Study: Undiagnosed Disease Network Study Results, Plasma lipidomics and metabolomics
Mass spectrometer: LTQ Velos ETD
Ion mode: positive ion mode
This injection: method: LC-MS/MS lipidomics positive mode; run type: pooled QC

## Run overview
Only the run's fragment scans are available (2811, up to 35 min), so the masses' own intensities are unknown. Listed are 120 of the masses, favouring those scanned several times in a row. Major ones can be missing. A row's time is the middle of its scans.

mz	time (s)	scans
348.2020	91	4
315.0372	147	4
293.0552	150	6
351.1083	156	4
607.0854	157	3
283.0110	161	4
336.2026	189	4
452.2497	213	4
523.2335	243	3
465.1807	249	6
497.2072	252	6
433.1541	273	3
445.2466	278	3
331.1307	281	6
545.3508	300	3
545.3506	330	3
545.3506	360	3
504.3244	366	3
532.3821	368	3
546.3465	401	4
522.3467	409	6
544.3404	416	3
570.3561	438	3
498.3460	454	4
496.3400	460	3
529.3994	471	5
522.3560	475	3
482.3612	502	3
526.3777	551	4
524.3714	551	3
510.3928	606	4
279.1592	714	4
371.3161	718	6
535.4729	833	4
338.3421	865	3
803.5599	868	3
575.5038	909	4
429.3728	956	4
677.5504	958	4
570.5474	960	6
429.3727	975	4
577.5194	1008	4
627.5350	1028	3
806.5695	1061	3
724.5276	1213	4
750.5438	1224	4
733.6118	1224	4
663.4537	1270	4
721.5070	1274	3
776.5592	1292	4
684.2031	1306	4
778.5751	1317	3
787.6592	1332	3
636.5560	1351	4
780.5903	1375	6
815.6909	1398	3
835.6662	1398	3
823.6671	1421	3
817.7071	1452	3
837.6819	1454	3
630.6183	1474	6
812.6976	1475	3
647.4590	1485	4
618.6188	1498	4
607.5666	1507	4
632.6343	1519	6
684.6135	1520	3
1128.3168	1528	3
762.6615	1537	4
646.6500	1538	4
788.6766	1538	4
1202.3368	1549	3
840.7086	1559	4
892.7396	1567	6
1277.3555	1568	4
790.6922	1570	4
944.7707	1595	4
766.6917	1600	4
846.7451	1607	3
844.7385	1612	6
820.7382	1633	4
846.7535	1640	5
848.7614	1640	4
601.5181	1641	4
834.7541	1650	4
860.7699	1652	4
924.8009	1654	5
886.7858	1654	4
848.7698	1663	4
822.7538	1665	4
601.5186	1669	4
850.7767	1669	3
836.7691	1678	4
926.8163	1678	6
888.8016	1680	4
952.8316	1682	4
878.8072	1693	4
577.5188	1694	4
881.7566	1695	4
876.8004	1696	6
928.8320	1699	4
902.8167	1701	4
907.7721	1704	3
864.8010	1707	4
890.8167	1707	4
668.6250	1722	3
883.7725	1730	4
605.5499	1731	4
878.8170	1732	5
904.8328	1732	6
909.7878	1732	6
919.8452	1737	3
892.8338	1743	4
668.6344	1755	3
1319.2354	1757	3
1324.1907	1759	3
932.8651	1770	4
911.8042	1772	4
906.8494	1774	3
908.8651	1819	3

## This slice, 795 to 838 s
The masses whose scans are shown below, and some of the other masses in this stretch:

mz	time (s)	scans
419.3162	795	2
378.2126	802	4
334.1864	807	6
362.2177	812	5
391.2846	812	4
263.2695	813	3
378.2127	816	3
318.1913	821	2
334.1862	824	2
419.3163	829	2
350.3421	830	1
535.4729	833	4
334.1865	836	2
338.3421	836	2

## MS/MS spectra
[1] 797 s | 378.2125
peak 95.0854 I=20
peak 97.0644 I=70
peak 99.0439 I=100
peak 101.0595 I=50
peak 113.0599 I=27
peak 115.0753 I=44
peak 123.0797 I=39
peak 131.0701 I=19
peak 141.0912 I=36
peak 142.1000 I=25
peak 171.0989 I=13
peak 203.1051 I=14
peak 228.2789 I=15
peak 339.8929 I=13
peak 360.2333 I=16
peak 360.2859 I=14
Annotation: Ion formula probably C17H32NO8+. This scan alone may not settle the call. Confidence 0.73.
Annotated peaks:
  95.0854: C7H11+
  97.0644: C6H9O+
  99.0439: C5H7O2+
  101.0595: C5H9O2+
  113.0599: C6H9O2+
  115.0753: C6H11O2+
  123.0797: C8H11O+
  131.0701: C6H11O3+
  141.0912: C8H13O2+

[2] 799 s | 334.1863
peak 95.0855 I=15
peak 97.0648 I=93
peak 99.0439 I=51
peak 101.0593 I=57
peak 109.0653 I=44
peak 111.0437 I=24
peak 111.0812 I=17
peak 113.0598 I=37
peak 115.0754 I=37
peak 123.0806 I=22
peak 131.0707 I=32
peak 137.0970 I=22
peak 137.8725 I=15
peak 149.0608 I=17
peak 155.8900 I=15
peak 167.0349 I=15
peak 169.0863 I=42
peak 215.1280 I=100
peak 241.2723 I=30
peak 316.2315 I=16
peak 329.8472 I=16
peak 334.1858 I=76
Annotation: Ion formula probably C15H28NO7+. The call may need more than this one scan. Confidence 0.81.
Annotated peaks:
  95.0855: C7H11+
  97.0648: C6H9O+
  99.0439: C5H7O2+
  101.0593: C5H9O2+
  109.0653: C7H9O+
  111.0437: C6H7O2+
  111.0812: C7H11O+
  113.0598: C6H9O2+
  115.0754: C6H11O2+
  123.0806: C8H11O+
  131.0707: C6H11O3+
  137.0970: C9H13O+
  149.0608: C9H9O2+
  167.0349: C8H7O4+
  169.0863: C9H13O3+
  215.1280: C11H19O4+
  334.1858: precursor

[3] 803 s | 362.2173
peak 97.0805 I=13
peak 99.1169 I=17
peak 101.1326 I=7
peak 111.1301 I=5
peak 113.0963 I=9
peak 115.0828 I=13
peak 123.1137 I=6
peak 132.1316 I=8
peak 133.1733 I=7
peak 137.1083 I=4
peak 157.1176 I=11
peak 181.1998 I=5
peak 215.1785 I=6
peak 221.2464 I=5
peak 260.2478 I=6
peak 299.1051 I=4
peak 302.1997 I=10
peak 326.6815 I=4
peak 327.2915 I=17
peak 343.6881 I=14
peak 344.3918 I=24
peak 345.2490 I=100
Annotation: Ion formula C17H32NO7+; adduct and structure open. This scan alone may not settle the call. Much of the strong signal is not assigned to this ion.

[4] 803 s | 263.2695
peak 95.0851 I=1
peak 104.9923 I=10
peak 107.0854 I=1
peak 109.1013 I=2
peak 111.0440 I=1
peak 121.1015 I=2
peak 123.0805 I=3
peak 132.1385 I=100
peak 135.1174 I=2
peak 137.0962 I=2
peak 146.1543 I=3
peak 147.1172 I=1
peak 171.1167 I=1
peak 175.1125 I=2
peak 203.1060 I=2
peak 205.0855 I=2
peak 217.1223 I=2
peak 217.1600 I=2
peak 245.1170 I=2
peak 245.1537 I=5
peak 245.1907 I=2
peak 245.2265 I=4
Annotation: Ion formula probably C14H35N2O2+. Confidence 0.74.
Annotated peaks:
  132.1385: C7H18NO+

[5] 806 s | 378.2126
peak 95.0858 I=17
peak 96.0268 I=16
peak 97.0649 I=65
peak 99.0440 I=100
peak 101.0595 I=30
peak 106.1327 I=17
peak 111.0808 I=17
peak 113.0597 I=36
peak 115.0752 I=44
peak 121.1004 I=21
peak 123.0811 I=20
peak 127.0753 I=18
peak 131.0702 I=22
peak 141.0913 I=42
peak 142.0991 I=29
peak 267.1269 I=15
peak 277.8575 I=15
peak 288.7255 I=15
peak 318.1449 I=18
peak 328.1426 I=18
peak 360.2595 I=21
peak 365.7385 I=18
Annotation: Ion formula probably C17H32NO8+. This scan alone may not settle the call. Confidence 0.73.
Annotated peaks:
  95.0858: C7H11+
  97.0649: C6H9O+
  99.0440: C5H7O2+
  101.0595: C5H9O2+
  111.0808: C7H11O+
  113.0597: C6H9O2+
  115.0752: C6H11O2+
  121.1004: C9H13+
  123.0811: C8H11O+
  127.0753: C7H11O2+
  131.0702: C6H11O3+
  141.0913: C8H13O2+

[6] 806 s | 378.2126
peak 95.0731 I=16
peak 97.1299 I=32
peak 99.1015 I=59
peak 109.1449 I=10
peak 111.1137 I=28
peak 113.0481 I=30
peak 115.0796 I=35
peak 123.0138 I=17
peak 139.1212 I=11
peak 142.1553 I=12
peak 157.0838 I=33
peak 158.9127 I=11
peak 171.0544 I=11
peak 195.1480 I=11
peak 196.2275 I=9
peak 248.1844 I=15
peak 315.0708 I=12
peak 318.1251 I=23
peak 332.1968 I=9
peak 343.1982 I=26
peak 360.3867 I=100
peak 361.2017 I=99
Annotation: Ion formula probably C17H32NO8+. This scan alone may not settle the call. Much of the strong signal is not assigned to this ion.

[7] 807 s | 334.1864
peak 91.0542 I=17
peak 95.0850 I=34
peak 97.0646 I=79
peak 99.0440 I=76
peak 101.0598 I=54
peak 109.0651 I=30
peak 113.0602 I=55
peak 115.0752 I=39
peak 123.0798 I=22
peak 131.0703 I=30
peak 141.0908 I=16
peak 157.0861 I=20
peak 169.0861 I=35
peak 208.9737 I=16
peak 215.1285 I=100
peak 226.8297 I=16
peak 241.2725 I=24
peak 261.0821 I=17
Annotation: Ion formula probably C15H28NO7+. The call may need more than this one scan. Confidence 0.80.
Annotated peaks:
  91.0542: C7H7+
  95.0850: C7H11+
  97.0646: C6H9O+
  99.0440: C5H7O2+
  101.0598: C5H9O2+
  109.0651: C7H9O+
  113.0602: C6H9O2+
  115.0752: C6H11O2+
  123.0798: C8H11O+
  131.0703: C6H11O3+
  141.0908: C8H13O2+
  157.0861: C8H13O3+
  169.0861: C9H13O3+
  215.1285: C11H19O4+

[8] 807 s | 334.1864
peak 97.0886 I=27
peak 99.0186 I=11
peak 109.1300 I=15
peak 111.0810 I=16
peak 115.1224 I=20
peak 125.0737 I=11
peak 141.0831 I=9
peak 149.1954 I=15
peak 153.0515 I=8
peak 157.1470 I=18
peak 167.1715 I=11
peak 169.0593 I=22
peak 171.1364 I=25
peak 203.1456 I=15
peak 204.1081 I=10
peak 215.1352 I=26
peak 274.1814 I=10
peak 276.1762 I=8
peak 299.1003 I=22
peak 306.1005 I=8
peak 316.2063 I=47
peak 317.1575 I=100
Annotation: By mass alone: 111.0810 C7H11O+, 99.0186 C3H3N2O2+.

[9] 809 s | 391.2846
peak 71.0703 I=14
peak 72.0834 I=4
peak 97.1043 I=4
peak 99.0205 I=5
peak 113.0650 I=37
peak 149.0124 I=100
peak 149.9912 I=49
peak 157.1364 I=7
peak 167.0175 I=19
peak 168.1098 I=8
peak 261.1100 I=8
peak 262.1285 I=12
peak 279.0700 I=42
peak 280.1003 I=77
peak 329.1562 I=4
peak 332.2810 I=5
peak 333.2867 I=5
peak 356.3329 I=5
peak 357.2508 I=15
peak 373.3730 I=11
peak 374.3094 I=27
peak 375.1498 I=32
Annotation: Ion formula probably C24H39O4+. This scan alone may not settle the call. Much of the strong signal is not assigned to this ion.

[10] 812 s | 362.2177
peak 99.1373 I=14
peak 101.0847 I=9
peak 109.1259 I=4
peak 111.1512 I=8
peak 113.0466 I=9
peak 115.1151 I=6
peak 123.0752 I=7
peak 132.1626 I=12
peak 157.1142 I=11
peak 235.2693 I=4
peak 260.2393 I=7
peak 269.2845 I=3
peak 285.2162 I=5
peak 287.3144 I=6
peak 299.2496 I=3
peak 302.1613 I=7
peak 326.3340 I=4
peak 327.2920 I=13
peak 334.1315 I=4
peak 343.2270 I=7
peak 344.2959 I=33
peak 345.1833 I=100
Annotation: Ion formula C17H32NO7+; adduct and structure open. This scan alone may not settle the call. Much of the strong signal is not assigned to this ion.

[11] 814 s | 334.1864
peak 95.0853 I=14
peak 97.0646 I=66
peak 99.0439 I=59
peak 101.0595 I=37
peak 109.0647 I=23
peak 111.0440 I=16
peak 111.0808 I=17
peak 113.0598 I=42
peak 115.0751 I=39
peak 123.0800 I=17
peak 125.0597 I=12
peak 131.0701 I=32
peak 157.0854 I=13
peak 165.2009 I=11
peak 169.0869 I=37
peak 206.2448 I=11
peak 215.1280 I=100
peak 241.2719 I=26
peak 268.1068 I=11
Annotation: Ion formula probably C15H28NO7+. The call may need more than this one scan. Confidence 0.80.
Annotated peaks:
  95.0853: C7H11+
  97.0646: C6H9O+
  99.0439: C5H7O2+
  101.0595: C5H9O2+
  109.0647: C7H9O+
  111.0440: C6H7O2+
  111.0808: C7H11O+
  113.0598: C6H9O2+
  115.0751: C6H11O2+
  123.0800: C8H11O+
  125.0597: C7H9O2+
  131.0701: C6H11O3+
  157.0854: C8H13O3+
  169.0869: C9H13O3+
  215.1280: C11H19O4+

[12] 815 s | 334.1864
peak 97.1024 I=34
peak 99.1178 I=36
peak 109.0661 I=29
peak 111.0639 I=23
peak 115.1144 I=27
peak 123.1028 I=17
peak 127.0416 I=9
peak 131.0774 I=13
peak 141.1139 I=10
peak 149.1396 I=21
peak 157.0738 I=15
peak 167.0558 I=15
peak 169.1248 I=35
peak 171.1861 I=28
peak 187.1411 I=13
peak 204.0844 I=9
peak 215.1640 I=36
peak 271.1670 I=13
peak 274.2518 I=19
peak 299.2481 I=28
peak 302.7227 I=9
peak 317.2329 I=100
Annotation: By mass alone: 171.1861 C10H23N2+, 149.1396 C5H17N4O+, 141.1139 C6H13N4+.

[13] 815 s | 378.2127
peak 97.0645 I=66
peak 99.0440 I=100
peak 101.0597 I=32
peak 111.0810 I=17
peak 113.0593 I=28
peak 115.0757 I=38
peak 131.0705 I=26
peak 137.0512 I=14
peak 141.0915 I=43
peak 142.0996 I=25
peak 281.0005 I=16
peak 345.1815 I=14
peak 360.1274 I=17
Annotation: Ion formula probably C17H32NO8+. This scan alone may not settle the call. Confidence 0.74.
Annotated peaks:
  97.0645: C6H9O+
  99.0440: C5H7O2+
  101.0597: C5H9O2+
  111.0810: C7H11O+
  113.0593: C6H9O2+
  115.0757: C6H11O2+
  131.0705: C6H11O3+
  141.0915: C8H13O2+

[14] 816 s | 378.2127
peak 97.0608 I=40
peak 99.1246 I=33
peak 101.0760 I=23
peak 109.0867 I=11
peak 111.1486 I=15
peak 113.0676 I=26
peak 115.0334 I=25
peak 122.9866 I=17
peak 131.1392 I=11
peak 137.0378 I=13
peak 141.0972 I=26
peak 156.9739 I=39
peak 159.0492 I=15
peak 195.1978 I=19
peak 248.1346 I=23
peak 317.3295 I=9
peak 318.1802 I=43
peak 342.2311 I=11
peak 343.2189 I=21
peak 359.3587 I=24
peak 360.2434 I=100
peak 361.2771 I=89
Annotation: Ion formula probably C17H32NO8+. This scan alone may not settle the call. Much of the strong signal is not assigned to this ion.

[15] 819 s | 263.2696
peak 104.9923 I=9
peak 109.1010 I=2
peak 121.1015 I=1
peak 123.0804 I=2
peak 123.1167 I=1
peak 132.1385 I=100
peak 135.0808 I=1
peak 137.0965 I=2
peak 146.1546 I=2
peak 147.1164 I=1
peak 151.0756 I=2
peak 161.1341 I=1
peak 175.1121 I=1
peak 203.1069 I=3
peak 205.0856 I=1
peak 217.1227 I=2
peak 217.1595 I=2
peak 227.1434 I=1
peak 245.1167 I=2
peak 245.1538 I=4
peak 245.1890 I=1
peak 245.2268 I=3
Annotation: Ion formula probably C14H35N2O2+. Confidence 0.74.
Annotated peaks:
  132.1385: C7H18NO+

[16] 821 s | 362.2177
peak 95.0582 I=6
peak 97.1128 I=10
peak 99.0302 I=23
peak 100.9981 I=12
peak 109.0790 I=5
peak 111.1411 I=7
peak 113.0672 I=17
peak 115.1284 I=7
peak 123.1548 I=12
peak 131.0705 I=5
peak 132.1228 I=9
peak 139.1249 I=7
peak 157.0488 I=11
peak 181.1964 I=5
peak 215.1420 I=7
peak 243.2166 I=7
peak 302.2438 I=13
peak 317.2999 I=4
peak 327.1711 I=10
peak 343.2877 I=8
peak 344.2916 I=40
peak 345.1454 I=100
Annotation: Ion formula C17H32NO7+; adduct and structure open. This scan alone may not settle the call. Much of the strong signal is not assigned to this ion.

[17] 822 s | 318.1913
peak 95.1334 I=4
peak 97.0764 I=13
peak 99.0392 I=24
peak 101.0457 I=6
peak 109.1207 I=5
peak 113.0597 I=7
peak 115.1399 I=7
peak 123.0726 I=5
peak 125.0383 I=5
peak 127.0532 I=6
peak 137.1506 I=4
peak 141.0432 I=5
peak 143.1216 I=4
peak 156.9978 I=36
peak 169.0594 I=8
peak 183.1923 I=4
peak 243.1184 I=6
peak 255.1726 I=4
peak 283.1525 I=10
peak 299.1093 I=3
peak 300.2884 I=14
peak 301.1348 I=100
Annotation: Ion formula C15H28NO6+; adduct and structure open. This scan alone may not settle the call. Much of the strong signal is not assigned to this ion.

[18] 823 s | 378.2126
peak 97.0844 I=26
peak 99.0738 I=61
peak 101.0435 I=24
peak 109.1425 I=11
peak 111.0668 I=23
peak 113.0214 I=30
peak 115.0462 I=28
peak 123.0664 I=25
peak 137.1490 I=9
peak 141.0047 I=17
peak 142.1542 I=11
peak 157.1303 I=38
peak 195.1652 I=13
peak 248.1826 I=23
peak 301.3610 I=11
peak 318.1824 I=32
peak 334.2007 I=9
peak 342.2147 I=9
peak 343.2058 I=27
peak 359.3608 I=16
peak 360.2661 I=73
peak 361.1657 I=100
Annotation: Ion formula probably C17H32NO8+. This scan alone may not settle the call. Much of the strong signal is not assigned to this ion.

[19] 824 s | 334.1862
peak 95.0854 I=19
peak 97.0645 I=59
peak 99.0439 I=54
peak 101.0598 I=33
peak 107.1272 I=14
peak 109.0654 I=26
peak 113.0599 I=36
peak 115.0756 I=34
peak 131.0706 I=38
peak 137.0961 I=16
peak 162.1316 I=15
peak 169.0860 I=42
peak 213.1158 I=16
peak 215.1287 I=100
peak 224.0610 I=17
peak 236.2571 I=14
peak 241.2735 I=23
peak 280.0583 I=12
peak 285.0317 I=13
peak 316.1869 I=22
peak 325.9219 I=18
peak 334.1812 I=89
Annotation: C15H28NO7+; most likely C15H24O7 as [M+NH4]+. No structure assigned. This scan alone may not settle the call. Confidence 0.75.
Annotated peaks:
  95.0854: C7H11+
  97.0645: C6H9O+
  99.0439: C5H7O2+
  101.0598: C5H9O2+
  109.0654: C7H9O+
  113.0599: C6H9O2+
  115.0756: C6H11O2+
  131.0706: C6H11O3+
  137.0961: C9H13O+
  169.0860: C9H13O3+
  213.1158: C14H15NO+•
  215.1287: C11H19O4+

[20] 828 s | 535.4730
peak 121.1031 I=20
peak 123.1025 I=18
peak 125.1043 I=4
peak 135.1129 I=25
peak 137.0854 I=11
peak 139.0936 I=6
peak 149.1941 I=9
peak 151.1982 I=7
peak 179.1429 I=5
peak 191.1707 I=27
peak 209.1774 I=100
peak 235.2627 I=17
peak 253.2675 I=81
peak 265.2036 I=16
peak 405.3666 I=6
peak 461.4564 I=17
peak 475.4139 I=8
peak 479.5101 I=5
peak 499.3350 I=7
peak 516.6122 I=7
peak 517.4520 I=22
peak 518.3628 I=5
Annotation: Ion formula probably C34H63O4+.

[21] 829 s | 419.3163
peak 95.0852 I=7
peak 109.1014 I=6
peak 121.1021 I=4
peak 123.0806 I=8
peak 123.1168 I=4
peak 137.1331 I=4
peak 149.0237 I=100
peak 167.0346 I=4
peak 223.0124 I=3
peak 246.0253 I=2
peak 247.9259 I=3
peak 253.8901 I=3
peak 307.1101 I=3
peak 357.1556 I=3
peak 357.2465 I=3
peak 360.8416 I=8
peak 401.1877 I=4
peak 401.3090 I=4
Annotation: C26H43O4+; most likely C26H42O4 as [M+H]+. No structure assigned. Confidence 0.85.
Annotated peaks:
  95.0852: C7H11+
  109.1014: C8H13+
  123.0806: C8H11O+
  123.1168: C9H15+
  149.0237: C8H5O3+

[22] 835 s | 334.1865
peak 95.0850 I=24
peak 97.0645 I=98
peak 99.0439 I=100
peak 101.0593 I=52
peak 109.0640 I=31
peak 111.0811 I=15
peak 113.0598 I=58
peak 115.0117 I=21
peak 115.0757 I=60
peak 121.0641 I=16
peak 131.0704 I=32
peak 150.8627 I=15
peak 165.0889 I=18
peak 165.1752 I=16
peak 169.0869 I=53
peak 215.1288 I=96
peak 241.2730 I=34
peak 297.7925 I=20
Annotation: C15H28NO7+; most likely C15H24O7 as [M+NH4]+. No structure assigned. This scan alone may not settle the call. Confidence 0.74.
Annotated peaks:
  95.0850: C7H11+
  97.0645: C6H9O+
  99.0439: C5H7O2+
  101.0593: C5H9O2+
  109.0640: C7H9O+
  111.0811: C7H11O+
  113.0598: C6H9O2+
  115.0757: C6H11O2+
  121.0641: C8H9O+
  131.0704: C6H11O3+
  169.0869: C9H13O3+
  215.1288: C11H19O4+

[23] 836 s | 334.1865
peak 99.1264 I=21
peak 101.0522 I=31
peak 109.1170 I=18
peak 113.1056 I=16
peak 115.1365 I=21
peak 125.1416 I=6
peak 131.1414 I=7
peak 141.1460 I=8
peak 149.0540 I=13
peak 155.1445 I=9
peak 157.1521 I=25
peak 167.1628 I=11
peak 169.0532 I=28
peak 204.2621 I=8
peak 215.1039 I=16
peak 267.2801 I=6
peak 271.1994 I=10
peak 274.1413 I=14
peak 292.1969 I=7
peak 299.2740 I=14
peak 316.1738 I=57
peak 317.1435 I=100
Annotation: Ion formula probably C15H28NO7+. This scan alone may not settle the call. Much of the strong signal is not assigned to this ion.

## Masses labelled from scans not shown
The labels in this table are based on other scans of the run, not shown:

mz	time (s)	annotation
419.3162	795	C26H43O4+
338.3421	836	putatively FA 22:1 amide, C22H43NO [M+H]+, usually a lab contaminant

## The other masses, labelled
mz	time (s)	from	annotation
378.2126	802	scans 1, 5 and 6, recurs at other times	tentatively C17H32NO8+ (perhaps background, or a peak's tail)
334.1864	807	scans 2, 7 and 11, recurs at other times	tentatively C15H28NO7+ (perhaps background, or a peak's tail)
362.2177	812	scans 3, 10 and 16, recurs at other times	probably C17H32NO7+ (the spectrum may be mixed) (perhaps background, or a peak's tail)
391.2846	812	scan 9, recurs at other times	tentatively C24H39O4+ (the spectrum may be mixed) (perhaps background, or a peak's tail)
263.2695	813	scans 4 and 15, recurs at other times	tentatively C14H35N2O2+ (perhaps background, or a peak's tail)
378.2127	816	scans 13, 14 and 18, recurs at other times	tentatively C17H32NO8+ (perhaps background, or a peak's tail)
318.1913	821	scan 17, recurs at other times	probably C15H28NO6+ (the spectrum may be mixed) (perhaps background, or a peak's tail)
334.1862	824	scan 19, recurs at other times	probably C15H24O7 [M+NH4]+ (perhaps background, or a peak's tail)
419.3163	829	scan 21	probably C26H42O4 [M+H]+
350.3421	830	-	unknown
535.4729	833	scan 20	tentatively C34H63O4+
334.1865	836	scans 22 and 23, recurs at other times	probably C15H24O7 [M+NH4]+ (perhaps background, or a peak's tail)